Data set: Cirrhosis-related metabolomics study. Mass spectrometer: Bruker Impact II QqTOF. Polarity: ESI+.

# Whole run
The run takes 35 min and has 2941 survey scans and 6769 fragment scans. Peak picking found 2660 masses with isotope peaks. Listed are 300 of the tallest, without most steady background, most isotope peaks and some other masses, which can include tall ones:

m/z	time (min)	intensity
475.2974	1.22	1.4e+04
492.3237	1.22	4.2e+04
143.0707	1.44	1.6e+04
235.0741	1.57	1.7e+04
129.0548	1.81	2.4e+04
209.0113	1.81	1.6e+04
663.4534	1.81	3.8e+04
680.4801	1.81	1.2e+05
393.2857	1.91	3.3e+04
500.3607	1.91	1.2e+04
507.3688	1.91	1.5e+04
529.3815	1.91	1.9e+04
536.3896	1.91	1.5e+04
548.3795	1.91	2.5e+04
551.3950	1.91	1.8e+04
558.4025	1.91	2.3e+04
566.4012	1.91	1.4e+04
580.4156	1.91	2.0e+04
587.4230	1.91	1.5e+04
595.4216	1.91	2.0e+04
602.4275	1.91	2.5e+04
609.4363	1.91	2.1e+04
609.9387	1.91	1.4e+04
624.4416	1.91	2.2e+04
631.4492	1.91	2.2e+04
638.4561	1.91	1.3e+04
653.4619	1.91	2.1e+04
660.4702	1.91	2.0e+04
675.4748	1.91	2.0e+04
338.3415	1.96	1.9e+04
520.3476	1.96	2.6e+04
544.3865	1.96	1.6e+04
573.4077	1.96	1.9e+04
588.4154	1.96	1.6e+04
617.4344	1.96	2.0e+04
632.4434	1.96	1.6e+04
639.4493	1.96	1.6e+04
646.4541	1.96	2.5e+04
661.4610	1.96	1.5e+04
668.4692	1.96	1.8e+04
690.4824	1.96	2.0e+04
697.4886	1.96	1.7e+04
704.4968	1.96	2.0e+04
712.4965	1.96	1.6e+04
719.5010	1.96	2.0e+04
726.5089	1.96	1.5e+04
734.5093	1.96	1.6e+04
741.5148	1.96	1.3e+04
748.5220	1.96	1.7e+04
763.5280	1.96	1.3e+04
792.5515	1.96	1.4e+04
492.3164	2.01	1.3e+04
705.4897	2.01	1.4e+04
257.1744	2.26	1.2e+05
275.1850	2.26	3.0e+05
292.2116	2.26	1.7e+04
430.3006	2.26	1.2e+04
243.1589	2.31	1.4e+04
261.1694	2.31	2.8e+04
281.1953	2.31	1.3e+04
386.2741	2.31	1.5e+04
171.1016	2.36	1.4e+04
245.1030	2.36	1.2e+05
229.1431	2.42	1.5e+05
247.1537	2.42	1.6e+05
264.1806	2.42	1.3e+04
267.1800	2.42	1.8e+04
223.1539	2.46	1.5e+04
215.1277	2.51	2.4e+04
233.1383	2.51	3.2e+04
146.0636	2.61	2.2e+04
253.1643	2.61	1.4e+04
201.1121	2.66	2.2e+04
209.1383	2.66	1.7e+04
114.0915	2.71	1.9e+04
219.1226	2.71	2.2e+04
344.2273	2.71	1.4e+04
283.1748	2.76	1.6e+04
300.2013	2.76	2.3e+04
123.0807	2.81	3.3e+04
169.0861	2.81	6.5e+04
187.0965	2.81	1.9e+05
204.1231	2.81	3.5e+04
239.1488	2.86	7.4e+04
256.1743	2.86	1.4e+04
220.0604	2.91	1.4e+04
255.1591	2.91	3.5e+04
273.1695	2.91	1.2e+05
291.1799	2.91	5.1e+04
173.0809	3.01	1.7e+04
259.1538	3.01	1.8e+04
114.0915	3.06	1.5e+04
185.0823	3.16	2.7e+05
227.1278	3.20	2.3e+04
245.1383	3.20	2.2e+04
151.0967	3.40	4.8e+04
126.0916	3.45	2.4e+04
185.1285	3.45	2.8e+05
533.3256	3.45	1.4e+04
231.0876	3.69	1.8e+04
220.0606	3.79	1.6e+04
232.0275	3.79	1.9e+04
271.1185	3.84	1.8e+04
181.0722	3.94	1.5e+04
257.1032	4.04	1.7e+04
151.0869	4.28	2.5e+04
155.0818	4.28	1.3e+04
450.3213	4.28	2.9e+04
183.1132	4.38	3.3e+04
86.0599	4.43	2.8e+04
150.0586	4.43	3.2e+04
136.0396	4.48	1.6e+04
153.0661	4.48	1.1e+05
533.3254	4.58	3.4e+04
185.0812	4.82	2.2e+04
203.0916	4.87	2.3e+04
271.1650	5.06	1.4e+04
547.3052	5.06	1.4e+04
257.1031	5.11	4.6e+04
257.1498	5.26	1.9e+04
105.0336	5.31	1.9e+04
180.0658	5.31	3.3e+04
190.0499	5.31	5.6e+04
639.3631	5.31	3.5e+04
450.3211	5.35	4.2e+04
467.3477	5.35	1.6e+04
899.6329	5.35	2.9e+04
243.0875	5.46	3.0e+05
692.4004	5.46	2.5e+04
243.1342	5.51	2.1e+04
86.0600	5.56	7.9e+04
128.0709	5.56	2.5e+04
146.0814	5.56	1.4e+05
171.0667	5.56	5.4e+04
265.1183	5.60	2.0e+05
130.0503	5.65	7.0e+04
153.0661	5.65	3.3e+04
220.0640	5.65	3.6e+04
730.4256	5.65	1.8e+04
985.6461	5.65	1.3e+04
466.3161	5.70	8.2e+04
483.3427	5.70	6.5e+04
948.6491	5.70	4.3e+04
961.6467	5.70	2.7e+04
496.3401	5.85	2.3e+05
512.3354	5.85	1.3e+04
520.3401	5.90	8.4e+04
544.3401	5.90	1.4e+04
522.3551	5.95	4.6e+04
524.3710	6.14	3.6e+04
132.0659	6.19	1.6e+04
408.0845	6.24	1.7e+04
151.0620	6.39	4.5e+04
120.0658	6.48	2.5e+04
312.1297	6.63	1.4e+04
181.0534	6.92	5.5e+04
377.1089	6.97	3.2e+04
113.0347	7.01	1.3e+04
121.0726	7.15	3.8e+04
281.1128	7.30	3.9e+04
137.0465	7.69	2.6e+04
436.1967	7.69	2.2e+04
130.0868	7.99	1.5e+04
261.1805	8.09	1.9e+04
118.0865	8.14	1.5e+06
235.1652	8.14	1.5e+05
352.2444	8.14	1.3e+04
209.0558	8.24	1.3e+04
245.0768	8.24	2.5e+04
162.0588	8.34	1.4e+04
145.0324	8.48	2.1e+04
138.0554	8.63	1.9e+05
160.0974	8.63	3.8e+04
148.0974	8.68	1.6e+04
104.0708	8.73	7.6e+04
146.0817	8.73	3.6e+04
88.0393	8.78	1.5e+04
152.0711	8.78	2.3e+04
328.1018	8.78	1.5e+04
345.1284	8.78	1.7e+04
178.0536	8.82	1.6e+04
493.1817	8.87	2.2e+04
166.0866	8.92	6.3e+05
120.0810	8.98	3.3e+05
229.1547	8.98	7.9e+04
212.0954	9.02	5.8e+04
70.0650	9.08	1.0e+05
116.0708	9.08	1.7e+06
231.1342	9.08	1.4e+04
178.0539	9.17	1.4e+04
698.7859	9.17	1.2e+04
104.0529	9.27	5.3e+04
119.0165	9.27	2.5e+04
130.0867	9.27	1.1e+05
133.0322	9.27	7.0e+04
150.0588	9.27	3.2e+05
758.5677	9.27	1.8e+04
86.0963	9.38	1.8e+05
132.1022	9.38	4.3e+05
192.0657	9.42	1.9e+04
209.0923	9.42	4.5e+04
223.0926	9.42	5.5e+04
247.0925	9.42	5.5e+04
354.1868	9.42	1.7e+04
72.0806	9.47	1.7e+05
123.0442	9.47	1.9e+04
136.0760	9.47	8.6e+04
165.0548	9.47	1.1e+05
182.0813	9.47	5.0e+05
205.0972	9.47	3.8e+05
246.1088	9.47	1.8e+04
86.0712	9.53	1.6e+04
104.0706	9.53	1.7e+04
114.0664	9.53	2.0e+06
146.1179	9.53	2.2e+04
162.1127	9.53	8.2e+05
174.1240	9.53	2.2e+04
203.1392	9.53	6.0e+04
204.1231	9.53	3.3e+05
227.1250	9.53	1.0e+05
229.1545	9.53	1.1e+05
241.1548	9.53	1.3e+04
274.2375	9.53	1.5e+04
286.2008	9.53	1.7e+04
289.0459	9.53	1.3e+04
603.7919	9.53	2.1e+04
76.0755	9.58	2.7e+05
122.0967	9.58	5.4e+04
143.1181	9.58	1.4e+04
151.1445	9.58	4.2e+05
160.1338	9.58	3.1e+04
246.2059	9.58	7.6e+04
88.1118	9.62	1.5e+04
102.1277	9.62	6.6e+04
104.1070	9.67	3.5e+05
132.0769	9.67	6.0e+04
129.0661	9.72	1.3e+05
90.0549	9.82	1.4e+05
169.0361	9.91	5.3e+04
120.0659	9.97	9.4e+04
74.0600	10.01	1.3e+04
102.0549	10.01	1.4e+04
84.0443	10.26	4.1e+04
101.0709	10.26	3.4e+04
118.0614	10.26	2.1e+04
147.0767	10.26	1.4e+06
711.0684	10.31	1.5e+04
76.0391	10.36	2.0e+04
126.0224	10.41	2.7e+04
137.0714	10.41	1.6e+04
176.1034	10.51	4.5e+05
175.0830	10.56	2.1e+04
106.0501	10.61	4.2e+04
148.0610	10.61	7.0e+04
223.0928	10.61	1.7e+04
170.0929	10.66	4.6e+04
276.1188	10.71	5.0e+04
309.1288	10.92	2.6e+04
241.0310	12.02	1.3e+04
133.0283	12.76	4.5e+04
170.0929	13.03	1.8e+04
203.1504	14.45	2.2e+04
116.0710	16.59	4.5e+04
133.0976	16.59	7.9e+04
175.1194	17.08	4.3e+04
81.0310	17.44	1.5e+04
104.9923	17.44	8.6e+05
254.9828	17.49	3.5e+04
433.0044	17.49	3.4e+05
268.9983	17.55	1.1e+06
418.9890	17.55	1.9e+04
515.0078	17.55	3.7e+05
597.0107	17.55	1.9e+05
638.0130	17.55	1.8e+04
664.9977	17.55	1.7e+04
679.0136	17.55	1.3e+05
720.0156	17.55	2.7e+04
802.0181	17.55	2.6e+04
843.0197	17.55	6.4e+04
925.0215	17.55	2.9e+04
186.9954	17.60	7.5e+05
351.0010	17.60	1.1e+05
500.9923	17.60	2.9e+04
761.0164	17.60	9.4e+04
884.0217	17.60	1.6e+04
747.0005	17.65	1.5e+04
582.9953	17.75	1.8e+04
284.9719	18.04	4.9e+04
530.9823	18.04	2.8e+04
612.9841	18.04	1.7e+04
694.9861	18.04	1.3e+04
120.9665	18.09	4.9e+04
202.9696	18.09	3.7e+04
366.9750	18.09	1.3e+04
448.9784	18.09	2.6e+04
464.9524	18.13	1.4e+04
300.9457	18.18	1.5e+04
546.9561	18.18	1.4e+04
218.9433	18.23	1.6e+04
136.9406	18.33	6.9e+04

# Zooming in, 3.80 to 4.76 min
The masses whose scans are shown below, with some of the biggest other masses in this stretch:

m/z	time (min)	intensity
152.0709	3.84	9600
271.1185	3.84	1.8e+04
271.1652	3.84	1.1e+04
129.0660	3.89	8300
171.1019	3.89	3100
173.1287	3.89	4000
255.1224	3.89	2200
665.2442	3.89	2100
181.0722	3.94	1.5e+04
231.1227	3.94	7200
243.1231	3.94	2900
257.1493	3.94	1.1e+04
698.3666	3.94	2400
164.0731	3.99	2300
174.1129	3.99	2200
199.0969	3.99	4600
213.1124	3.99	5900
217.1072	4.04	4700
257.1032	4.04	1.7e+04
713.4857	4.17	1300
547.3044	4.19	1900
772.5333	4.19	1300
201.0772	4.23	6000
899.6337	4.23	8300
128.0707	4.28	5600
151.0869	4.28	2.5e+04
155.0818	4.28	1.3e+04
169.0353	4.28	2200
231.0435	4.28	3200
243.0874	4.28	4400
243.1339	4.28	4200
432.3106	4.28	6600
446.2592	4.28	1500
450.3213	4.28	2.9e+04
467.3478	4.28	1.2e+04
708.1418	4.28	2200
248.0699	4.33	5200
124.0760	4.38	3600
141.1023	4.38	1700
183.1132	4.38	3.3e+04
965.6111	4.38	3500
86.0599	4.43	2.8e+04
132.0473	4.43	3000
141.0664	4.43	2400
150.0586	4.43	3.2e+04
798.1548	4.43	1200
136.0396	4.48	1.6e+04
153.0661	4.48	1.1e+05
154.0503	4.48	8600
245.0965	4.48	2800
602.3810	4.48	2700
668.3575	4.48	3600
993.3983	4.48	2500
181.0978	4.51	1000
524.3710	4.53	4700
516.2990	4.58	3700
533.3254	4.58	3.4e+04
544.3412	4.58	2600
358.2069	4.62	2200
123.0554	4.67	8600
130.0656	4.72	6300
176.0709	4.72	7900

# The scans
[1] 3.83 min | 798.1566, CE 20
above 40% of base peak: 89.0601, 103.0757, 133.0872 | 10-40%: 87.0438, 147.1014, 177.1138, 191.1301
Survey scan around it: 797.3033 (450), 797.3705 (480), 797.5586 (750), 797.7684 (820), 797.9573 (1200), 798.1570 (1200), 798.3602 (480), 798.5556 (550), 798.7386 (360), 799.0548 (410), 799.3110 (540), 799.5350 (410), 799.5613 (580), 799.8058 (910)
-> Small ions: 89.0601 C4H9O2+, 87.0438 C4H7O2+. The spectrum may be mixed.

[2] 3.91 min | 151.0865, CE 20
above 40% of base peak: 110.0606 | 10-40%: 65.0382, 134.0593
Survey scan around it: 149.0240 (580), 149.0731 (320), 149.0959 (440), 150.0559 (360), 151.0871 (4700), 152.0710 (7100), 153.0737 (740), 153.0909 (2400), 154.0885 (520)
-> Ion formula C8H11N2O+; adduct and structure open.
Peak assignments:
m/z 65.0382 C5H5+ (loss of C3H6N2O)
m/z 110.0606 C6H8NO+ (loss of C2H3N)
m/z 134.0593 C8H8NO+ (loss of NH3)

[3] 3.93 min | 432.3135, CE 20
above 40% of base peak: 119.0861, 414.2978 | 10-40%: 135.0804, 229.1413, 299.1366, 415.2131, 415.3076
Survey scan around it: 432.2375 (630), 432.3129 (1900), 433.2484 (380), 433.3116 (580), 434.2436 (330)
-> Ion formula C26H42NO4+; adduct and structure open. A better scan would help confirm this.
Structure candidates for C26H41NO4 [M+H]+, most likely first:
CC(CCC(=O)NCC(=O)O)C1CCC2C3CC=C4CC(O)CCC4(C)C3CCC12C: 0.11
other: 0.89
Peak assignments:
m/z 119.0861 C9H11+
m/z 135.0804 C9H11O+
m/z 229.1413 C12H21O4+
m/z 414.2978 C26H40NO3+ (loss of H2O)

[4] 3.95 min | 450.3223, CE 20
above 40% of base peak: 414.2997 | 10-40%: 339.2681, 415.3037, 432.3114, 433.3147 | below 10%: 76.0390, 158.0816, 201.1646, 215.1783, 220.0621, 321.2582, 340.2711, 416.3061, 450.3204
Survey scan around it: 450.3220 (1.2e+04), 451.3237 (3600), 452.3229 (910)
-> Neutral formula C26H43NO5 ([M+H]+); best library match Glycoursodeoxycholic acid, SMILES CC(CCC(=O)NCC(=O)O)C1CCC2C3C(O)CC4CC(O)CCC4(C)C3CCC12C. The isomer Glycohyodeoxycholic acid (CC(CCC(=O)NCC(=O)O)C1CCC2C3CC(O)C4CC(O)CCC4(C)C3CCC12C) fits about as well. Class: Lipids and lipid-like molecules > Steroids and steroid derivatives.
Peak assignments:
m/z 76.0390 C2H6NO2+
m/z 158.0816 C7H12NO3+
m/z 201.1646 C15H21+
m/z 215.1783 C16H23+
m/z 321.2582 C24H33+
m/z 339.2681 C24H35O+
m/z 414.2997 C26H40NO3+ (loss of 2 H2O)
m/z 432.3114 C26H42NO4+ (loss of H2O)
m/z 450.3204 precursor

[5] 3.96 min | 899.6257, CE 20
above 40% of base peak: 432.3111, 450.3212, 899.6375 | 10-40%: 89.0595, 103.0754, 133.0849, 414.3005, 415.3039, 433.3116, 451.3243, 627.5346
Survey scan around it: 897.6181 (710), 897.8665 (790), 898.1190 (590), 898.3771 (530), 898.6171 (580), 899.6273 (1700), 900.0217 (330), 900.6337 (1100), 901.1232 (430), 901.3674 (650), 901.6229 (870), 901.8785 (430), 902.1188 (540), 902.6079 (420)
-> Comes out with scan 4, and the two masses fit one molecule, C26H43NO5, as [M+H]+ there and [2M+H]+ here. The ion is then C52H87N2O10+.
Peak assignments:
m/z 103.0754 C5H11O2+
m/z 414.3005 C26H40NO3+
m/z 432.3111 C26H42NO4+
m/z 899.6375 precursor

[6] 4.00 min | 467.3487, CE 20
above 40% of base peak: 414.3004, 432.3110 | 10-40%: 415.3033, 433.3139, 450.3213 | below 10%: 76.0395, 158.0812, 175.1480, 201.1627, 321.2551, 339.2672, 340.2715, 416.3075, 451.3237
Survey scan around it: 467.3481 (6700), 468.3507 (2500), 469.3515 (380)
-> Comes out with scan 4, and the two masses fit one molecule, C26H43NO5, as [M+H]+ there and [M+NH4]+ here. C26H43NO5, [M+NH4]+: Glycoursodeoxycholic acid or an isomer (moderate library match). CC(CCC(=O)NCC(=O)O)C1CCC2C3C(O)CC4CC(O)CCC4(C)C3CCC12C. (Lipids and lipid-like molecules / Steroids and steroid derivatives).
Peak assignments:
m/z 76.0395 C2H6NO2+
m/z 158.0812 C7H12NO3+
m/z 175.1480 C13H19+
m/z 201.1627 C15H21+
m/z 414.3004 C26H40NO3+ (loss of 2 H2O + NH3)
m/z 432.3110 C26H42NO4+ (loss of H2O + NH3)
m/z 450.3213 C26H44NO5+ (loss of NH3)

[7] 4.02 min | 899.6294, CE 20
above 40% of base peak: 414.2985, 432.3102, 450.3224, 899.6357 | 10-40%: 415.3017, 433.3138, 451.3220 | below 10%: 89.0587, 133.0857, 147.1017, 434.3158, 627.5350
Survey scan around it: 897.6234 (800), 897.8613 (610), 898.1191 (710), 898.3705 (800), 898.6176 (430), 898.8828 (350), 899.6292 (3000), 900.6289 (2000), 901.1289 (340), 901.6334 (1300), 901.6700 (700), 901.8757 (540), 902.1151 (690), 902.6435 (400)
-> Comes out with scan 4, and the two masses fit one molecule, C26H43NO5, as [M+H]+ there and [2M+H]+ here. The ion is then C52H87N2O10+.
Peak assignments:
m/z 147.1017 C7H15O3+
m/z 432.3102 C26H42NO4+
m/z 450.3224 C26H44NO5+
m/z 899.6357 precursor

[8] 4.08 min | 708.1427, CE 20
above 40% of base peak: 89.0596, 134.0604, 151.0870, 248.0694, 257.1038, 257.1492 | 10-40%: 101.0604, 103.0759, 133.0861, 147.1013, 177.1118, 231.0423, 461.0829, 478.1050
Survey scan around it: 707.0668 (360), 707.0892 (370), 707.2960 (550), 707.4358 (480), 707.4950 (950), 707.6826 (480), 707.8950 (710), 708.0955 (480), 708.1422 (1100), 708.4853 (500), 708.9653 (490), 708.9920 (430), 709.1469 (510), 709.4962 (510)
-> Small ions: 89.0596 C4H9O2+. Formula candidates: C22H36N3O19P2+ 0.38. The spectrum may be mixed.

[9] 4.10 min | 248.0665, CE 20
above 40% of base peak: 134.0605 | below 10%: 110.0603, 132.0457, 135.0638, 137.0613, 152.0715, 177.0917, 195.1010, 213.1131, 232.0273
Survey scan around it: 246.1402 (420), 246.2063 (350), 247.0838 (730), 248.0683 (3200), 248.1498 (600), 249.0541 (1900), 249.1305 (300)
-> Formula candidates: C11H10N3O4+ 0.72. The first would be C11H9N3O4 as [M+H]+. Under C11H10N3O4+: assigned product ions: 152.0715 C8H10NO2+, 134.0605 C8H8NO+.

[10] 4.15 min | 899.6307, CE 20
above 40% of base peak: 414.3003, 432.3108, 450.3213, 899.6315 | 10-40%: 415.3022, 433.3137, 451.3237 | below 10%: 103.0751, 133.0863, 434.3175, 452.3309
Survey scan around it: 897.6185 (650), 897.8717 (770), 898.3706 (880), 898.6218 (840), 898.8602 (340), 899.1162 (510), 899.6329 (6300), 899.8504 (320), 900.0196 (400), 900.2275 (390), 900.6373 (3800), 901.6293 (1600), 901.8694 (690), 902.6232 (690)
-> This mass peaks at the same time as that of scan 4, and together they fit one molecule, C26H43NO5, as [M+H]+ there and [2M+H]+ here. That would make the ion C52H87N2O10+.
Peak assignments:
m/z 414.3003 C26H40NO3+
m/z 432.3108 C26H42NO4+
m/z 899.6315 precursor

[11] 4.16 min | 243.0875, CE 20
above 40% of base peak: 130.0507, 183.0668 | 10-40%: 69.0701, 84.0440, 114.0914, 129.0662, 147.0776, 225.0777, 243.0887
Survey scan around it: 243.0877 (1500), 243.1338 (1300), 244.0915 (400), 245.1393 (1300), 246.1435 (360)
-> Best formula C12H10N4O2 as [M+H]+; not identified further.
Peak assignments:
m/z 84.0440 C4H6NO+
m/z 183.0668 C10H7N4+ (loss of C2H4O2)
m/z 225.0777 C12H9N4O+ (loss of H2O)
m/z 243.0887 precursor

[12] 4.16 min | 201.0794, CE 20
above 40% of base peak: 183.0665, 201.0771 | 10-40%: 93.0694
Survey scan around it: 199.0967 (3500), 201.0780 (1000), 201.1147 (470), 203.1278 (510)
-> Ion C10H9N4O+, likely [M+H]+ of C10H8N4O; structure open. A better scan would help confirm this.
Structure candidates for C10H8N4O [M+H]+, most likely first:
OCc1nnc2c3ccccc3cnn12: 0.38
OCc1nc2c3ccccc3ncn2n1 (in silico): 0.05
other: 0.57
Peak assignments:
m/z 183.0665 C10H7N4+ (loss of H2O)
m/z 201.0771 precursor

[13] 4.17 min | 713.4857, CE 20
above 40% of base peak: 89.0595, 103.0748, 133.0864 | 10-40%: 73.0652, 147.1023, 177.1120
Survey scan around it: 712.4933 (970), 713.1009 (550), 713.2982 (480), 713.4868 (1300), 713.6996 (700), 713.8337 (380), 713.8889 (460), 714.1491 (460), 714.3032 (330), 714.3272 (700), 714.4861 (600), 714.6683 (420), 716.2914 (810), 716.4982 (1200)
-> Small ions: 89.0595 C4H9O2+. Formula candidates: C39H69O11+ 0.27. The spectrum may be mixed.

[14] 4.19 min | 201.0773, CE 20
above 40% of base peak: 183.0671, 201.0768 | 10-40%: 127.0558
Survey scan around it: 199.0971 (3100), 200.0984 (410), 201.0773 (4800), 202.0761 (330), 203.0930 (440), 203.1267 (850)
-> Ion C10H9N4O+, likely [M+H]+ of C10H8N4O; structure open.
Structure candidates for C10H8N4O [M+H]+, most likely first:
OCc1nnc2c3ccccc3cnn12: 0.42
OCc1nc2c3ccccc3ncn2n1 (in silico): 0.05
other: 0.53
Peak assignments:
m/z 183.0671 C10H7N4+ (loss of H2O)
m/z 201.0768 precursor

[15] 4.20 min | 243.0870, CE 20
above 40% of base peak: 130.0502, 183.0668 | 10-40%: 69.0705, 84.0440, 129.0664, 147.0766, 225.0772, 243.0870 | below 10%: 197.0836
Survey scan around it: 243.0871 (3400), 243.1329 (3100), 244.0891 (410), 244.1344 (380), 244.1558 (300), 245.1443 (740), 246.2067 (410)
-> Neutral losses: H2O to 225.0772, C2H4O2 to 183.0668. Formula candidates: C12H11N4O2+ 0.76. The first would be C12H10N4O2 as [M+H]+. Under C12H11N4O2+: fragment formulas: 225.0772 C12H9N4O+, 197.0836 C11H9N4+, 183.0668 C10H7N4+, 84.0440 C4H6NO+.

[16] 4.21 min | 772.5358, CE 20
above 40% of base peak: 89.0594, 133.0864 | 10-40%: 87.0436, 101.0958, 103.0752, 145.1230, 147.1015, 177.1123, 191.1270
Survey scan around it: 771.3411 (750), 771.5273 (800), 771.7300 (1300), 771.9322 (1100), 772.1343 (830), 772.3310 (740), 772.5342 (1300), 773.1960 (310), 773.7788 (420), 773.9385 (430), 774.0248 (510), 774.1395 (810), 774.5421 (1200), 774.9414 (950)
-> Small ions: 89.0594 C4H9O2+, 87.0436 C4H7O2+. The spectrum may be mixed.

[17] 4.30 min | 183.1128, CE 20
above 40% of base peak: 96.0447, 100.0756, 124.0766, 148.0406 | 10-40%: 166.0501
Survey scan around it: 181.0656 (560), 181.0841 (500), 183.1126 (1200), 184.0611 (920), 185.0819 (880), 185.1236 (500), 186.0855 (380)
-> Ion formula C9H15N2O2+; adduct and structure open.
Structure candidates for C9H14N2O2 [M+H]+, most likely first:
CC(=O)NCCCN1CC=CC1=O (in silico): 0.14
other: 0.86
Peak assignments:
m/z 96.0447 C5H6NO+ (loss of C4H9NO)
m/z 100.0756 C5H10NO+ (loss of C4H5NO)
m/z 124.0766 C7H10NO+ (loss of C2H5NO)

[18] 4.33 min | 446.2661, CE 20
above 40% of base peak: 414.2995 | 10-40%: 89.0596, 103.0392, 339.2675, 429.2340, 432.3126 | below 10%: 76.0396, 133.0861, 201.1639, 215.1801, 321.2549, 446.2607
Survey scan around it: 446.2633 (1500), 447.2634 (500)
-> Small ions: 89.0596 C4H9O2+, 76.0396 C2H6NO2+.

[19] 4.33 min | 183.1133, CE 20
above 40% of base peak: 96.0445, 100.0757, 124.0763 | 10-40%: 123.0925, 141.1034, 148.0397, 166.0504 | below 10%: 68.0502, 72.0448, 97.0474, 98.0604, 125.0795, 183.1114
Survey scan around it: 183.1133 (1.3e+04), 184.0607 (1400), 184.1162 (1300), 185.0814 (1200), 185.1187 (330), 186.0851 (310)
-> Ion C9H15N2O2+, likely [M+H]+ of C9H14N2O2; structure open.
Structure candidates for C9H14N2O2 [M+H]+, most likely first:
CC(=O)NCCCN1CC=CC1=O (in silico): 0.14
other: 0.86
Peak assignments:
m/z 68.0502 C4H6N+
m/z 72.0448 C3H6NO+
m/z 96.0445 C5H6NO+ (loss of C4H9NO)
m/z 98.0604 C5H8NO+ (loss of C4H7NO)
m/z 100.0757 C5H10NO+ (loss of C4H5NO)
m/z 123.0925 C7H11N2+ (loss of C2H4O2)
m/z 124.0763 C7H10NO+ (loss of C2H5NO)
m/z 141.1034 C7H13N2O+ (loss of C2H2O)
m/z 183.1114 precursor

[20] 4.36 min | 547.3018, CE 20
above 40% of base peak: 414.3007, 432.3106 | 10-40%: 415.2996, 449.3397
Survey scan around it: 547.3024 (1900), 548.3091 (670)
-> Ion C26H47N2O8S+, likely [M+NH4]+ of C26H43NO8S; structure open. Class: Steroids and steroid derivatives.
Structure candidates for C26H43NO8S [M+NH4]+, most likely first:
CC(CCC(=O)NCC(=O)O)C1CCC2C3C(O)CC4CC(OS(=O)(=O)O)CCC4(C)C3CCC12C: 0.06
glycochenodeoxycholic acid 7-sulfate, CC(CCC(=O)NCC(=O)O)C1CCC2C3C(OS(=O)(=O)O)CC4CC(O)CCC4(C)C3CCC12C: 0.05
glycodeoxycholic acid 3-sulfate, CC(CCC(=O)NCC(=O)O)C1CCC2C3CCC4CC(OS(=O)(=O)O)CCC4(C)C3CC(O)C12C: 0.04
other: 0.85
Peak assignments:
m/z 414.3007 C23H44NO3S+
m/z 449.3397 C26H45N2O4+ (loss of H2O4S)

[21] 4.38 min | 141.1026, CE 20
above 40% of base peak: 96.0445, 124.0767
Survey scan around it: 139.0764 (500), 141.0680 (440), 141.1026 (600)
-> Comes out with scan 19, which has this ion among its fragments, so it may be a piece broken off in the ion source. Going by this scan only: Best ion formula, uncertain: C7H13N2O+. May be an in-source fragment.
Peak assignments:
m/z 96.0445 C5H6NO+ (loss of C2H7N)
m/z 124.0767 C7H10NO+ (loss of NH3)

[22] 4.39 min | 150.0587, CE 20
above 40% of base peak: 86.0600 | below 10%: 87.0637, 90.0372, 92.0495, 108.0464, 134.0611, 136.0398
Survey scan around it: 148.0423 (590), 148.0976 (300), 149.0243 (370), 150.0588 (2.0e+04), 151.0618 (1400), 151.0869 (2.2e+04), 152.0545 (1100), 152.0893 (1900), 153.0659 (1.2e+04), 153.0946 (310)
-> Ion C5H12NO2S+, likely [M+H]+ of C5H11NO2S; structure open.
Peak assignments:
m/z 86.0600 C4H8NO+ (loss of CH4OS)
m/z 90.0372 C3H8NS+ (loss of C2H4O2)
m/z 108.0464 C3H10NOS+ (loss of C2H2O)

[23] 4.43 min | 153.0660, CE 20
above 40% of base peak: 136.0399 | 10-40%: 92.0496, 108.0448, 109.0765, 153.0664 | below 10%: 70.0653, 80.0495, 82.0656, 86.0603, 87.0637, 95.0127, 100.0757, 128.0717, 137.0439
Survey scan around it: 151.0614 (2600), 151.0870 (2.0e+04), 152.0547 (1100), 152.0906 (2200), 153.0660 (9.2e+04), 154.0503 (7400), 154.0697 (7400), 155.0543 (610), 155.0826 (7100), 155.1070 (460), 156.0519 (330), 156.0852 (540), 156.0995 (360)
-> C7H8N2O2, [M+H]+: n1(C)ccc(=O)c(C(N)=O)c1 or an isomer (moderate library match). Class: Organoheterocyclic compounds / Pyridines and derivatives.
Peak assignments:
m/z 80.0495 C5H6N+ (loss of C2H3NO2)
m/z 92.0496 C6H6N+ (loss of CH3NO2)
m/z 95.0127 C5H3O2+ (loss of C2H6N2)
m/z 108.0448 C6H6NO+ (loss of CH3NO)
m/z 136.0399 C7H6NO2+ (loss of NH3)
m/z 153.0664 precursor

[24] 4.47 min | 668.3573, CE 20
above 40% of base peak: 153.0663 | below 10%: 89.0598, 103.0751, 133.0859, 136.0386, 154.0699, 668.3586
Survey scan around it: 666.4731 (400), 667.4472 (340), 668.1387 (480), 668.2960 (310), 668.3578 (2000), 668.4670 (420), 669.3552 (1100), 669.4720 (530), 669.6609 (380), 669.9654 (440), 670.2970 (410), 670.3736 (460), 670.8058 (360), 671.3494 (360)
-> Small ions: 89.0598 C4H9O2+. Formula candidates: C34H55NO10P+ 0.38.

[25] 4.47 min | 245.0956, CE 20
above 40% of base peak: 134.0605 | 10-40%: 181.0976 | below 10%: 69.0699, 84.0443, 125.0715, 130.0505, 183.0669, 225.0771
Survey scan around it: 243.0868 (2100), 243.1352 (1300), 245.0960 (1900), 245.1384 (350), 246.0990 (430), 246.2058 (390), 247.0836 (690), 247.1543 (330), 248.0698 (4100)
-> Formula candidates: C10H17N2O3S+ 0.45.

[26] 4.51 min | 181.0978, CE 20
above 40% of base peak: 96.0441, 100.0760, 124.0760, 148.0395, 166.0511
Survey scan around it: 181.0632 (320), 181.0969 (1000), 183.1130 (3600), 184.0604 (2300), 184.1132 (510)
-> Best ion formula, uncertain: C9H13N2O2+.
Peak assignments:
m/z 96.0441 C5H6NO+ (loss of C4H7NO)
m/z 100.0760 C5H10NO+ (loss of C4H3NO)
m/z 124.0760 C7H10NO+ (loss of C2H3NO)

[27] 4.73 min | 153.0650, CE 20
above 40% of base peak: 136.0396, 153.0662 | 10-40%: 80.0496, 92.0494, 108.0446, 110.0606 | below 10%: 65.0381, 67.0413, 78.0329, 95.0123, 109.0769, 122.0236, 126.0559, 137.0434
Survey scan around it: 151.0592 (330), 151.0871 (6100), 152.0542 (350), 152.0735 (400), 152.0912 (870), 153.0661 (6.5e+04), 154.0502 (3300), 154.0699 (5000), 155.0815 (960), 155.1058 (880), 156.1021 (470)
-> Ion formula C7H9N2O2+; adduct and structure open. Class: Pyridines and derivatives.
Peak assignments:
m/z 65.0381 C5H5+ (loss of C2H4N2O2)
m/z 78.0329 C5H4N+ (loss of C2H5NO2)
m/z 80.0496 C5H6N+ (loss of C2H3NO2)
m/z 92.0494 C6H6N+ (loss of CH3NO2)
m/z 95.0123 C5H3O2+ (loss of C2H6N2)
m/z 108.0446 C6H6NO+ (loss of CH3NO)
m/z 109.0769 C6H9N2+ (loss of CO2)
m/z 110.0606 C6H8NO+ (loss of HNCO)
m/z 122.0236 C6H4NO2+ (loss of CH5N)
m/z 126.0559 C6H8NO2+ (loss of HCN)
m/z 136.0396 C7H6NO2+ (loss of NH3)
m/z 153.0662 precursor

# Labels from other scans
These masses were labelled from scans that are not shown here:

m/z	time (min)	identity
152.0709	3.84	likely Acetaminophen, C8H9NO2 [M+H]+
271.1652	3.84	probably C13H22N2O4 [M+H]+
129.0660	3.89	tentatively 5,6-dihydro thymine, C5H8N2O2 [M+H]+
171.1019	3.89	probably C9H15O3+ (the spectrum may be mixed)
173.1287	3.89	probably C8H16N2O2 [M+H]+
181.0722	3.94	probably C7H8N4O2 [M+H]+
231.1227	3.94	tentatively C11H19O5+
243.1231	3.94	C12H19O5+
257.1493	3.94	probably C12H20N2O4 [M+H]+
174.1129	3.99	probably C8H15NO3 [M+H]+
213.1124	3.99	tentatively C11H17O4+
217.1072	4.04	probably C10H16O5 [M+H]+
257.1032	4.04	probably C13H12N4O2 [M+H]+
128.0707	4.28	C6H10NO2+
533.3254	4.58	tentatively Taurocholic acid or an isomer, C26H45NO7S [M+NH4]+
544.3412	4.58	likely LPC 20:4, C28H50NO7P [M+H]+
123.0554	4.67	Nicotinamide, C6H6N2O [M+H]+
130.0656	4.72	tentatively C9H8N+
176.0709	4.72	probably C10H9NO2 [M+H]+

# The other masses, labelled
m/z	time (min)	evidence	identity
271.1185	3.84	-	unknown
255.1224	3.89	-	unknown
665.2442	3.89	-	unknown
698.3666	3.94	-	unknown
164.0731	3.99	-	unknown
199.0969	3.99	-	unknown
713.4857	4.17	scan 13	unknown
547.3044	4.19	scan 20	probably C26H43NO8S [M+NH4]+
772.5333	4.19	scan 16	unknown
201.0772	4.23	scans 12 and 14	probably C10H8N4O [M+H]+
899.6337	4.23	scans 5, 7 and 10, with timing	probably [2M+H]+ of the molecule that gives 450.3213 (putatively Glycoursodeoxycholic acid or an isomer)
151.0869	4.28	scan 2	C8H11N2O+
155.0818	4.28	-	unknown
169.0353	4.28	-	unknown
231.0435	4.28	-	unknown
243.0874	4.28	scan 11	probably C12H10N4O2 [M+H]+
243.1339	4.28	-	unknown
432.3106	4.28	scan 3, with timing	probably [M+H-H2O]+ of the molecule that gives 450.3213 (putatively Glycoursodeoxycholic acid or an isomer)
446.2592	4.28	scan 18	unknown
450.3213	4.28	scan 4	putatively Glycoursodeoxycholic acid or an isomer, C26H43NO5 [M+H]+
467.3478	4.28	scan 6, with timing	probably [M+NH4]+ of the molecule that gives 450.3213 (putatively Glycoursodeoxycholic acid or an isomer)
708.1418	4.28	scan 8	unknown
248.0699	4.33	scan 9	unknown
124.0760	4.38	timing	probably an in-source fragment of the molecule that gives 183.1132 (C9H14N2O2)
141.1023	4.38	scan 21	tentatively C7H13N2O+
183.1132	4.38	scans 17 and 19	probably C9H14N2O2 [M+H]+
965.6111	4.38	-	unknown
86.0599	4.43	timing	probably an in-source fragment of the molecule that gives 150.0586 (C5H11NO2S)
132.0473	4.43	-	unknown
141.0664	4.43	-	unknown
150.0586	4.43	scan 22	probably C5H11NO2S [M+H]+
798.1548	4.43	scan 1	unknown
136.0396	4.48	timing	probably [M+H-NH3]+ of the molecule that gives 153.0661 (tentatively Cn1ccc(=O)c(C(N)=O)c1 or an isomer)
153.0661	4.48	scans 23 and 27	tentatively Cn1ccc(=O)c(C(N)=O)c1 or an isomer, C7H8N2O2 [M+H]+
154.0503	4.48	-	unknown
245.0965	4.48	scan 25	unknown
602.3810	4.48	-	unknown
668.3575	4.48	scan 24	unknown
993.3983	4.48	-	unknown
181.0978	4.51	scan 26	tentatively C9H13N2O2+
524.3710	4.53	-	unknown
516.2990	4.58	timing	probably [M+H]+ of the molecule that gives 533.3254 (tentatively Taurocholic acid or an isomer)
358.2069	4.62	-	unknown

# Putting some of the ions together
- At 4.28 min, 4 masses probably come from one molecule, putatively Glycoursodeoxycholic acid or an isomer (C26H43NO5): 450.3213 [M+H]+, 467.3478 [M+NH4]+, 432.3106 [M+H-H2O]+ and 899.6337 [2M+H]+.
- At 4.38 min, 2 masses probably come from one molecule, C9H14N2O2: 183.1132 [M+H]+ and 124.0760 fragment.
- At 4.43 min, 2 masses probably come from one molecule, C5H11NO2S: 150.0586 [M+H]+ and 86.0599 fragment.
- At 4.48 min, 2 masses probably come from one molecule, tentatively Cn1ccc(=O)c(C(N)=O)c1 or an isomer (C7H8N2O2): 153.0661 [M+H]+ and 136.0396 [M+H-NH3]+.
- At 4.58 min, 2 masses probably come from one molecule, tentatively Taurocholic acid or an isomer (C26H45NO7S): 533.3254 [M+NH4]+ and 516.2990 [M+H]+.